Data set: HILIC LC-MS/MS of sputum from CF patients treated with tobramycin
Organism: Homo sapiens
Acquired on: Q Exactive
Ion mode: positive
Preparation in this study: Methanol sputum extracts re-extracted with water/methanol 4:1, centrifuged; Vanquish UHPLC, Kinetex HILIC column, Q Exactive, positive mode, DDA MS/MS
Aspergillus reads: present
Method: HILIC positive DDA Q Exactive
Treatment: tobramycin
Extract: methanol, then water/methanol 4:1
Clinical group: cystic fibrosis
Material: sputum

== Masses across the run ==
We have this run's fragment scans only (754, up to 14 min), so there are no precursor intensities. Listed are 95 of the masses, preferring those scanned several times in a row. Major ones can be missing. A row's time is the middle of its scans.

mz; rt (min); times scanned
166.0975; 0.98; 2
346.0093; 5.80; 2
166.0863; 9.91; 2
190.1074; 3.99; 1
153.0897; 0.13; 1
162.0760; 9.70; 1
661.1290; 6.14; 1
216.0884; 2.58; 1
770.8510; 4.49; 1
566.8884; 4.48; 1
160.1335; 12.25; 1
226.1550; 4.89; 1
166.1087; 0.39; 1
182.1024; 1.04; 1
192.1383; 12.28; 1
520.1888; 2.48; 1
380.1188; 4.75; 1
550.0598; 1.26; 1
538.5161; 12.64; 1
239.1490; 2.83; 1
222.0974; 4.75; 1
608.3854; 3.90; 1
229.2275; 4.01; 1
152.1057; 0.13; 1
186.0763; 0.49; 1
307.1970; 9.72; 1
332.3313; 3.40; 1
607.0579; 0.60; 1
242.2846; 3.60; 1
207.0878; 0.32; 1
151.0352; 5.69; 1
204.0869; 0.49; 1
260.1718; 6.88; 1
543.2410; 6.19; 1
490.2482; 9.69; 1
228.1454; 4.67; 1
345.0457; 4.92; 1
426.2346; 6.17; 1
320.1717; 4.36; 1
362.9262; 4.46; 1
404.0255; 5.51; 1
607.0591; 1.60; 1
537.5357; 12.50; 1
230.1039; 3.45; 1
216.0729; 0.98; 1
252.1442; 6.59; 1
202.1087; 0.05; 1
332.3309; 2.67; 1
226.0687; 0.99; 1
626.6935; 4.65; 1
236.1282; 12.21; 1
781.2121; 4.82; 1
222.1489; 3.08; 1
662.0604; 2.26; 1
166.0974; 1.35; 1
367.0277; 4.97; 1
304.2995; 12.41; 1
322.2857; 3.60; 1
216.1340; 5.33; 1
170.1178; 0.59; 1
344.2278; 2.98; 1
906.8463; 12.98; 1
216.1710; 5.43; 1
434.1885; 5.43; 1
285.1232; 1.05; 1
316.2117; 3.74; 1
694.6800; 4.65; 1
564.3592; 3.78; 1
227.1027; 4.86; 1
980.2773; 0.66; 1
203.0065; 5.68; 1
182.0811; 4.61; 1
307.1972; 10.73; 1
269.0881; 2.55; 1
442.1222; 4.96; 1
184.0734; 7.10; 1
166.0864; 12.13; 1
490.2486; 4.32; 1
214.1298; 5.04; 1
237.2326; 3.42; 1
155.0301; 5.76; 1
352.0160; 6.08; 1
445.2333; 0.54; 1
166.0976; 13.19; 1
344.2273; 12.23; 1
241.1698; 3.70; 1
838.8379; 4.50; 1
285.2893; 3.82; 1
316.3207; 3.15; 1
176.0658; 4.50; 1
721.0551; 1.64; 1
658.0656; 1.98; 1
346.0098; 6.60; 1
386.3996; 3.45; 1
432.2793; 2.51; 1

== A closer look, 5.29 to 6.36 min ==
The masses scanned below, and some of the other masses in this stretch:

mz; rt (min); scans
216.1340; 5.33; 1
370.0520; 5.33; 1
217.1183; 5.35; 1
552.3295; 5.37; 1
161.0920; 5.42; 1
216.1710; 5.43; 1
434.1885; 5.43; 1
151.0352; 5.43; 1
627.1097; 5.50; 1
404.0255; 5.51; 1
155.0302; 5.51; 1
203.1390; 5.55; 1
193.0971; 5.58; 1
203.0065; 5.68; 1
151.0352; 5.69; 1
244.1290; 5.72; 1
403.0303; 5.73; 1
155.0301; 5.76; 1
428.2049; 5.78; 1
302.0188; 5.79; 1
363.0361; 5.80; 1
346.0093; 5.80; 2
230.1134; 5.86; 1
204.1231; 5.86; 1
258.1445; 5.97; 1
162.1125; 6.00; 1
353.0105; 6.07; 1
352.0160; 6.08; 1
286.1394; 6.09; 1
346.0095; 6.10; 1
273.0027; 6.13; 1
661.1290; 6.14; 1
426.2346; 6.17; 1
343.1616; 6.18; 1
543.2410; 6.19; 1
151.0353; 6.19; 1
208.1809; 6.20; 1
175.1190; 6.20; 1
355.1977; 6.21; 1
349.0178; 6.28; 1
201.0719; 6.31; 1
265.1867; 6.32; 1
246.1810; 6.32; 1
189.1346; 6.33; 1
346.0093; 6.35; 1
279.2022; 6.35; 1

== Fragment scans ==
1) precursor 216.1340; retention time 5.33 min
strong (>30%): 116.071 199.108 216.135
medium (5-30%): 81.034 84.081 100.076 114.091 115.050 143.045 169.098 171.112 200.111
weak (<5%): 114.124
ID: Ion C9H18N3O3+, likely [M+H]+ of C9H17N3O3; structure open.
Ranked candidates for C9H17N3O3 [M+H]+:
1-[(2S)-2,4-diaminobutanoyl]pyrrolidine-2-carboxylic acid, NCCC(N)C(=O)N1CCCC1C(=O)O (in silico) 0.13
other 0.87
Annotated peaks:
81.034 C5H5O+
84.081 C5H10N+
100.076 C5H10NO+
114.091 C6H12NO+
115.050 C4H7N2O2+
116.071 C5H10NO2+
143.045 C5H7N2O3+
169.098 C8H13N2O2+
171.112 C8H15N2O2+
199.108 C9H15N2O3+
216.135 precursor

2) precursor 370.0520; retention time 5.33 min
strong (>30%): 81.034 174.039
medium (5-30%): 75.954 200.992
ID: [M+Na]+ of C10H14N5O7P; probably 2'-Deoxyguanosine 5'-monophosphate, Nc1nc(O)c2ncn(C3CC(O)C(COP(=O)(O)O)O3)c2n1 or a near isomer. Likely class: Organooxygen compounds.
Ranked candidates for C10H14N5O7P [M+Na]+:
2'-Deoxyguanosine 5'-monophosphate, Nc1nc(O)c2ncn(C3CC(O)C(COP(=O)(O)O)O3)c2n1 0.48
8-hydroxy-dAMP, Nc1ncnc2c1nc(O)n2C1CC(O)C(COP(=O)(O)O)O1 0.09
Zidovudine monophosphate, Cc1cn(C2CC(N=[N+]=[N-])C(COP(=O)(O)O)O2)c(=O)nc1O 0.03
Nc1nc2ncn(C3CC(O)C(COP(=O)(O)O)O3)c2c(=O)[nH]1 0.03
other 0.37
Annotated peaks:
81.034 C5H5O+
174.039 C5H5N5NaO+
200.992 C5H7NaO5P+

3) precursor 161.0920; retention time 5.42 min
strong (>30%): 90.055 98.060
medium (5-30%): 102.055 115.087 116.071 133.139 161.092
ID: Ion C6H13N2O3+, likely [M+H]+ of C6H12N2O3; structure open. Likely class: Carboxylic acids and derivatives.
Ranked candidates for C6H12N2O3 [M+H]+:
beta-Ala-Ala, CC(NC(=O)CCN)C(=O)O 0.13
alanyl-L-alanine, CC(N)C(=O)NC(C)C(=O)O 0.09
other 0.78
Annotated peaks:
90.055 C3H8NO2+
98.060 C5H8NO+
102.055 C4H8NO2+
115.087 C5H11N2O+
116.071 C5H10NO2+
161.092 precursor

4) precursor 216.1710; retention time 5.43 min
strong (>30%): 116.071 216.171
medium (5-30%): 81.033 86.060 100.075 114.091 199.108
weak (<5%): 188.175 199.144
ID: Ion C10H22N3O2+, likely [M+H]+ of C10H21N3O2; structure open.
Ranked candidates for C10H21N3O2 [M+H]+:
CC(=O)NCCCCNCCCNC=O (in silico) 0.14
N-[3-(3-acetamidopropylamino)propyl]acetamide, CC(=O)NCCCNCCCNC(C)=O 0.05
other 0.81
Annotated peaks:
81.033 C5H5O+
86.060 C4H8NO+
100.075 C5H10NO+
114.091 C6H12NO+
116.071 C5H10NO2+
199.144 C10H19N2O2+
216.171 precursor

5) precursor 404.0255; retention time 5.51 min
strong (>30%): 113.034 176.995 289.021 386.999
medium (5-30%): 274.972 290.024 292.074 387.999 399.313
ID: Ion C9H16N3O11P2+, likely [M+NH4]+ of C9H12N2O11P2; structure open.
Ranked candidates for C9H12N2O11P2 [M+NH4]+:
O=c1ccn(C2OC(COP(=O)(O)O)C3OP(=O)(O)OC32)c(=O)[nH]1 0.33
O=c1ccn(C2OC(COP(=O)(O)OP(=O)(O)O)=CC2O)c(=O)[nH]1 0.06
other 0.61
Annotated peaks:
113.034 C4H5N2O2+
176.995 C5H6O5P+
274.972 C5H9O9P2+
386.999 C9H13N2O11P2+

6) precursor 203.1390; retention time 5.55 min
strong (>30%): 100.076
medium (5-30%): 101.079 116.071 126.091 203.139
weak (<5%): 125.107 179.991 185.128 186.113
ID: Ion formula C9H19N2O3+; adduct and structure open. Likely class: Carboxylic acids and derivatives.
Annotated peaks:
100.076 C5H10NO+
116.071 C5H10NO2+
125.107 C7H13N2+
126.091 C7H12NO+
203.139 precursor

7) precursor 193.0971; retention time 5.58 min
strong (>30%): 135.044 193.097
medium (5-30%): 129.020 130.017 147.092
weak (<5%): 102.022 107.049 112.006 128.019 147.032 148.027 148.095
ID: Ion formula C10H13N2O2+; adduct and structure open.
Annotated peaks:
107.049 C7H7O+
135.044 C8H7O2+
147.092 C9H11N2+
193.097 precursor

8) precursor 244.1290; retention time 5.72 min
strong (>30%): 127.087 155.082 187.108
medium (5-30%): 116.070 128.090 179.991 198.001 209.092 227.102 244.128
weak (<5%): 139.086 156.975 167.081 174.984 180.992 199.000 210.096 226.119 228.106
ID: Ion C10H18N3O4+, likely [M+H]+ of C10H17N3O4; structure open.
Ranked candidates for C10H17N3O4 [M+H]+:
Gly-Pro-Ala, CC(NC(=O)C1CCCN1C(=O)CN)C(=O)O 0.41
other 0.59
Annotated peaks:
116.070 C5H10NO2+
127.087 C6H11N2O+
139.086 C7H11N2O+
155.082 C7H11N2O2+
187.108 C8H15N2O3+
209.092 C10H13N2O3+
244.128 precursor

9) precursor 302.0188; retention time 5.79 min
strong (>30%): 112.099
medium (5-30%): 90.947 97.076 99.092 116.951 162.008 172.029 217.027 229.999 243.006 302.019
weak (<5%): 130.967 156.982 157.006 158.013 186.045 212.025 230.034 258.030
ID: By mass alone: 99.092 C5H11N2+, 97.076 C5H9N2+. Formula: undetermined. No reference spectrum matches.

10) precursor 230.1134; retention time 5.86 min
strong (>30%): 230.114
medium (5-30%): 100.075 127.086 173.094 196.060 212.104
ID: Ion C9H16N3O4+, likely [M+H]+ of C9H15N3O4; structure open. Likely class: Carboxylic acids and derivatives.
Ranked candidates for C9H15N3O4 [M+H]+:
Gly-Pro-Gly, NCC(=O)N1CCCC1C(=O)NCC(=O)O 0.35
other 0.65
Annotated peaks:
100.075 C5H10NO+
127.086 C6H11N2O+
212.104 C9H14N3O3+
230.114 precursor

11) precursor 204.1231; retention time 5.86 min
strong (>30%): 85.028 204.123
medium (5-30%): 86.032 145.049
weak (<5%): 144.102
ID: Ion formula C9H18NO4+; adduct and structure open. Likely class: Carboxylic acids and derivatives.
Annotated peaks:
85.028 C4H5O2+
145.049 C6H9O4+
204.123 precursor

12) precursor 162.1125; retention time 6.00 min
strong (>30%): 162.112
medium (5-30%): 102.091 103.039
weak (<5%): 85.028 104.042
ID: Ion formula C7H16NO3+; adduct and structure open. Likely class: Organonitrogen compounds.
Annotated peaks:
85.028 C4H5O2+
102.091 C5H12NO+
103.039 C4H7O3+
162.112 precursor

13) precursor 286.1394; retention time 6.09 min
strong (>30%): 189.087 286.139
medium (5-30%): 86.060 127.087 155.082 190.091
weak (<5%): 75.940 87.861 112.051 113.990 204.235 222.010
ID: Ion C12H20N3O5+, likely [M+H]+ of C12H19N3O5; structure open. Likely class: Carboxylic acids and derivatives.
Ranked candidates for C12H19N3O5 [M+H]+:
Glycyl-prolyl-hydroxyproline, NCC(=O)N1CCCC1C(=O)N1CC(O)CC1C(=O)O 0.25
O=C(O)CNC(=O)C1CC(O)CN1C(=O)C1CCCN1 0.08
O=C(NCC(=O)N1CC(O)CC1C(=O)O)C1CCCN1 (in silico) 0.07
other 0.60
Annotated peaks:
86.060 C4H8NO+
112.051 C4H6N3O+
127.087 C6H11N2O+
155.082 C7H11N2O2+
189.087 C7H13N2O4+
286.139 precursor

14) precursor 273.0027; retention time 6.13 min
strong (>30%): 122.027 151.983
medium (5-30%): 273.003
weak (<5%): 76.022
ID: Ion C6H13N2O4S3+, likely [M+H]+ of C6H12N2O4S3; structure open. Likely class: Carboxylic acids and derivatives.
Ranked candidates for C6H12N2O4S3 [M+H]+:
Bis(2-amino-2-carboxyethyl)trisulfide, NC(CSSSCC(N)C(=O)O)C(=O)O 0.48
NC(CSSC(S)C(N)C(=O)O)C(=O)O 0.03
NC(CSSCC(N)(S)C(=O)O)C(=O)O 0.03
other 0.46
Annotated peaks:
76.022 C2H6NS+
122.027 C3H8NO2S+
151.983 C3H6NO2S2+
273.003 precursor

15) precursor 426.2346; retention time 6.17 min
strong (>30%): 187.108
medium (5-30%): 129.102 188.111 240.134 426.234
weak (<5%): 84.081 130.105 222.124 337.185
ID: Ion C19H32N5O6+, likely [M+H]+ of C19H31N5O6; structure open.
Ranked candidates for C19H31N5O6 [M+H]+:
CC(NC(=O)C1CCCN1C(=O)C(CCCCN)NC(=O)C1CCC(=O)N1)C(=O)O (in silico) 0.20
other 0.80
Annotated peaks:
84.081 C5H10N+
129.102 C6H13N2O+
187.108 C8H15N2O3+
222.124 C11H16N3O2+
240.134 C11H18N3O3+
426.234 precursor

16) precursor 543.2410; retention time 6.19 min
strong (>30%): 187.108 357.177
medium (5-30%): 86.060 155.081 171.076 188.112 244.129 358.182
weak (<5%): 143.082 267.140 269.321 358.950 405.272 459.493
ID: Ion C22H35N6O10+, likely [M+H]+ of C22H34N6O10; structure open.
Annotated peaks:
86.060 C4H8NO+
143.082 C6H11N2O2+
155.081 C7H11N2O2+
171.076 C7H11N2O3+
187.108 C8H15N2O3+
244.129 C10H18N3O4+

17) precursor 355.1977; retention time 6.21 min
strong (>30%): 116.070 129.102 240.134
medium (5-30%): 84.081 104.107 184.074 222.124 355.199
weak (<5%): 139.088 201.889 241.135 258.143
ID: Ion C16H27N4O5+, likely [M+H]+ of C16H26N4O5; structure open.
Ranked candidates for C16H26N4O5 [M+H]+:
NCCCCC(NC(=O)C1CCC(=O)N1)C(=O)N1CCCC1C(=O)O (in silico) 0.21
other 0.79
Annotated peaks:
84.081 C5H10N+
104.107 C5H14NO+
116.070 C5H10NO2+
129.102 C6H13N2O+
222.124 C11H16N3O2+
240.134 C11H18N3O3+
355.199 precursor

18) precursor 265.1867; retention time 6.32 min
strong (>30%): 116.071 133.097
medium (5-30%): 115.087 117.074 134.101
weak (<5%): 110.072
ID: Ion formula C10H25N4O4+; adduct and structure open. Likely class: Carboxylic acids and derivatives.
Annotated peaks:
115.087 C5H11N2O+
116.071 C5H10NO2+
133.097 C5H13N2O2+

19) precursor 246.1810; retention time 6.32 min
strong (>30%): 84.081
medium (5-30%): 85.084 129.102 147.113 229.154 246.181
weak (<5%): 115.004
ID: Ion C11H24N3O3+, likely [M+H]+ of C11H23N3O3; structure open. Likely class: Carboxylic acids and derivatives.
Annotated peaks:
84.081 C5H10N+
129.102 C6H13N2O+
147.113 C6H15N2O2+
229.154 C11H21N2O3+
246.181 precursor

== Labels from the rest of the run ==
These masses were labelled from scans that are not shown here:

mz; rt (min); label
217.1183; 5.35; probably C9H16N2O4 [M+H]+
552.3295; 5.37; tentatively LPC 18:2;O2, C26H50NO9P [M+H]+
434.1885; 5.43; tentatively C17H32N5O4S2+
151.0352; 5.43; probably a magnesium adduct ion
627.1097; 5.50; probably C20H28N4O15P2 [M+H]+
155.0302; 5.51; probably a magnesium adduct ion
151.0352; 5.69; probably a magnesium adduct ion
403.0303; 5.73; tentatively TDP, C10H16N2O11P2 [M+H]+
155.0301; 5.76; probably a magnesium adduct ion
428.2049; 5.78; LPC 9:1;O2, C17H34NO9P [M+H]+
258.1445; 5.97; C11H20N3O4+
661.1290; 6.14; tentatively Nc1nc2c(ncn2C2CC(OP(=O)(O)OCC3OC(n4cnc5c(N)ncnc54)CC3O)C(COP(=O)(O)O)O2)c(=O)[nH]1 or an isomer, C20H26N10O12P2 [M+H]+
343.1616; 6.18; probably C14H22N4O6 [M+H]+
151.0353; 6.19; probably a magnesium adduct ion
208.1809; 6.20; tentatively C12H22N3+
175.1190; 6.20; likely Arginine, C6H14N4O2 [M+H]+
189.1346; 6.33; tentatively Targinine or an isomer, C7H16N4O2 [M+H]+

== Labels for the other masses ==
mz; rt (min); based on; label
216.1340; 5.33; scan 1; probably C9H17N3O3 [M+H]+
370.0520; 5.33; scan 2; likely 2'-Deoxyguanosine 5'-monophosphate or an isomer, C10H14N5O7P [M+Na]+
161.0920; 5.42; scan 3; probably C6H12N2O3 [M+H]+
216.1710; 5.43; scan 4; probably C10H21N3O2 [M+H]+
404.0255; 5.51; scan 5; probably C9H12N2O11P2 [M+NH4]+
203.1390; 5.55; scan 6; C9H19N2O3+
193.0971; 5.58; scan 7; C10H13N2O2+
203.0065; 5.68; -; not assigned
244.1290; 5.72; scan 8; probably C10H17N3O4 [M+H]+
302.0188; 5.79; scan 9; not assigned
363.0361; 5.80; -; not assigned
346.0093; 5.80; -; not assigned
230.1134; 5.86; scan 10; probably C9H15N3O4 [M+H]+
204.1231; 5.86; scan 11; C9H18NO4+
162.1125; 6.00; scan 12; C7H16NO3+
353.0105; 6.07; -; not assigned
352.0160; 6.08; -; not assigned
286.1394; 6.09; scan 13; probably C12H19N3O5 [M+H]+
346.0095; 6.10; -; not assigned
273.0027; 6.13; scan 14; probably C6H12N2O4S3 [M+H]+
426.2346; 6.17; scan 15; probably C19H31N5O6 [M+H]+
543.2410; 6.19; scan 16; probably C22H34N6O10 [M+H]+
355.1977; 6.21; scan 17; probably C16H26N4O5 [M+H]+
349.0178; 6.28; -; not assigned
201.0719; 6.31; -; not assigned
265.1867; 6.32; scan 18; C10H25N4O4+
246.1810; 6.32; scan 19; probably C11H23N3O3 [M+H]+
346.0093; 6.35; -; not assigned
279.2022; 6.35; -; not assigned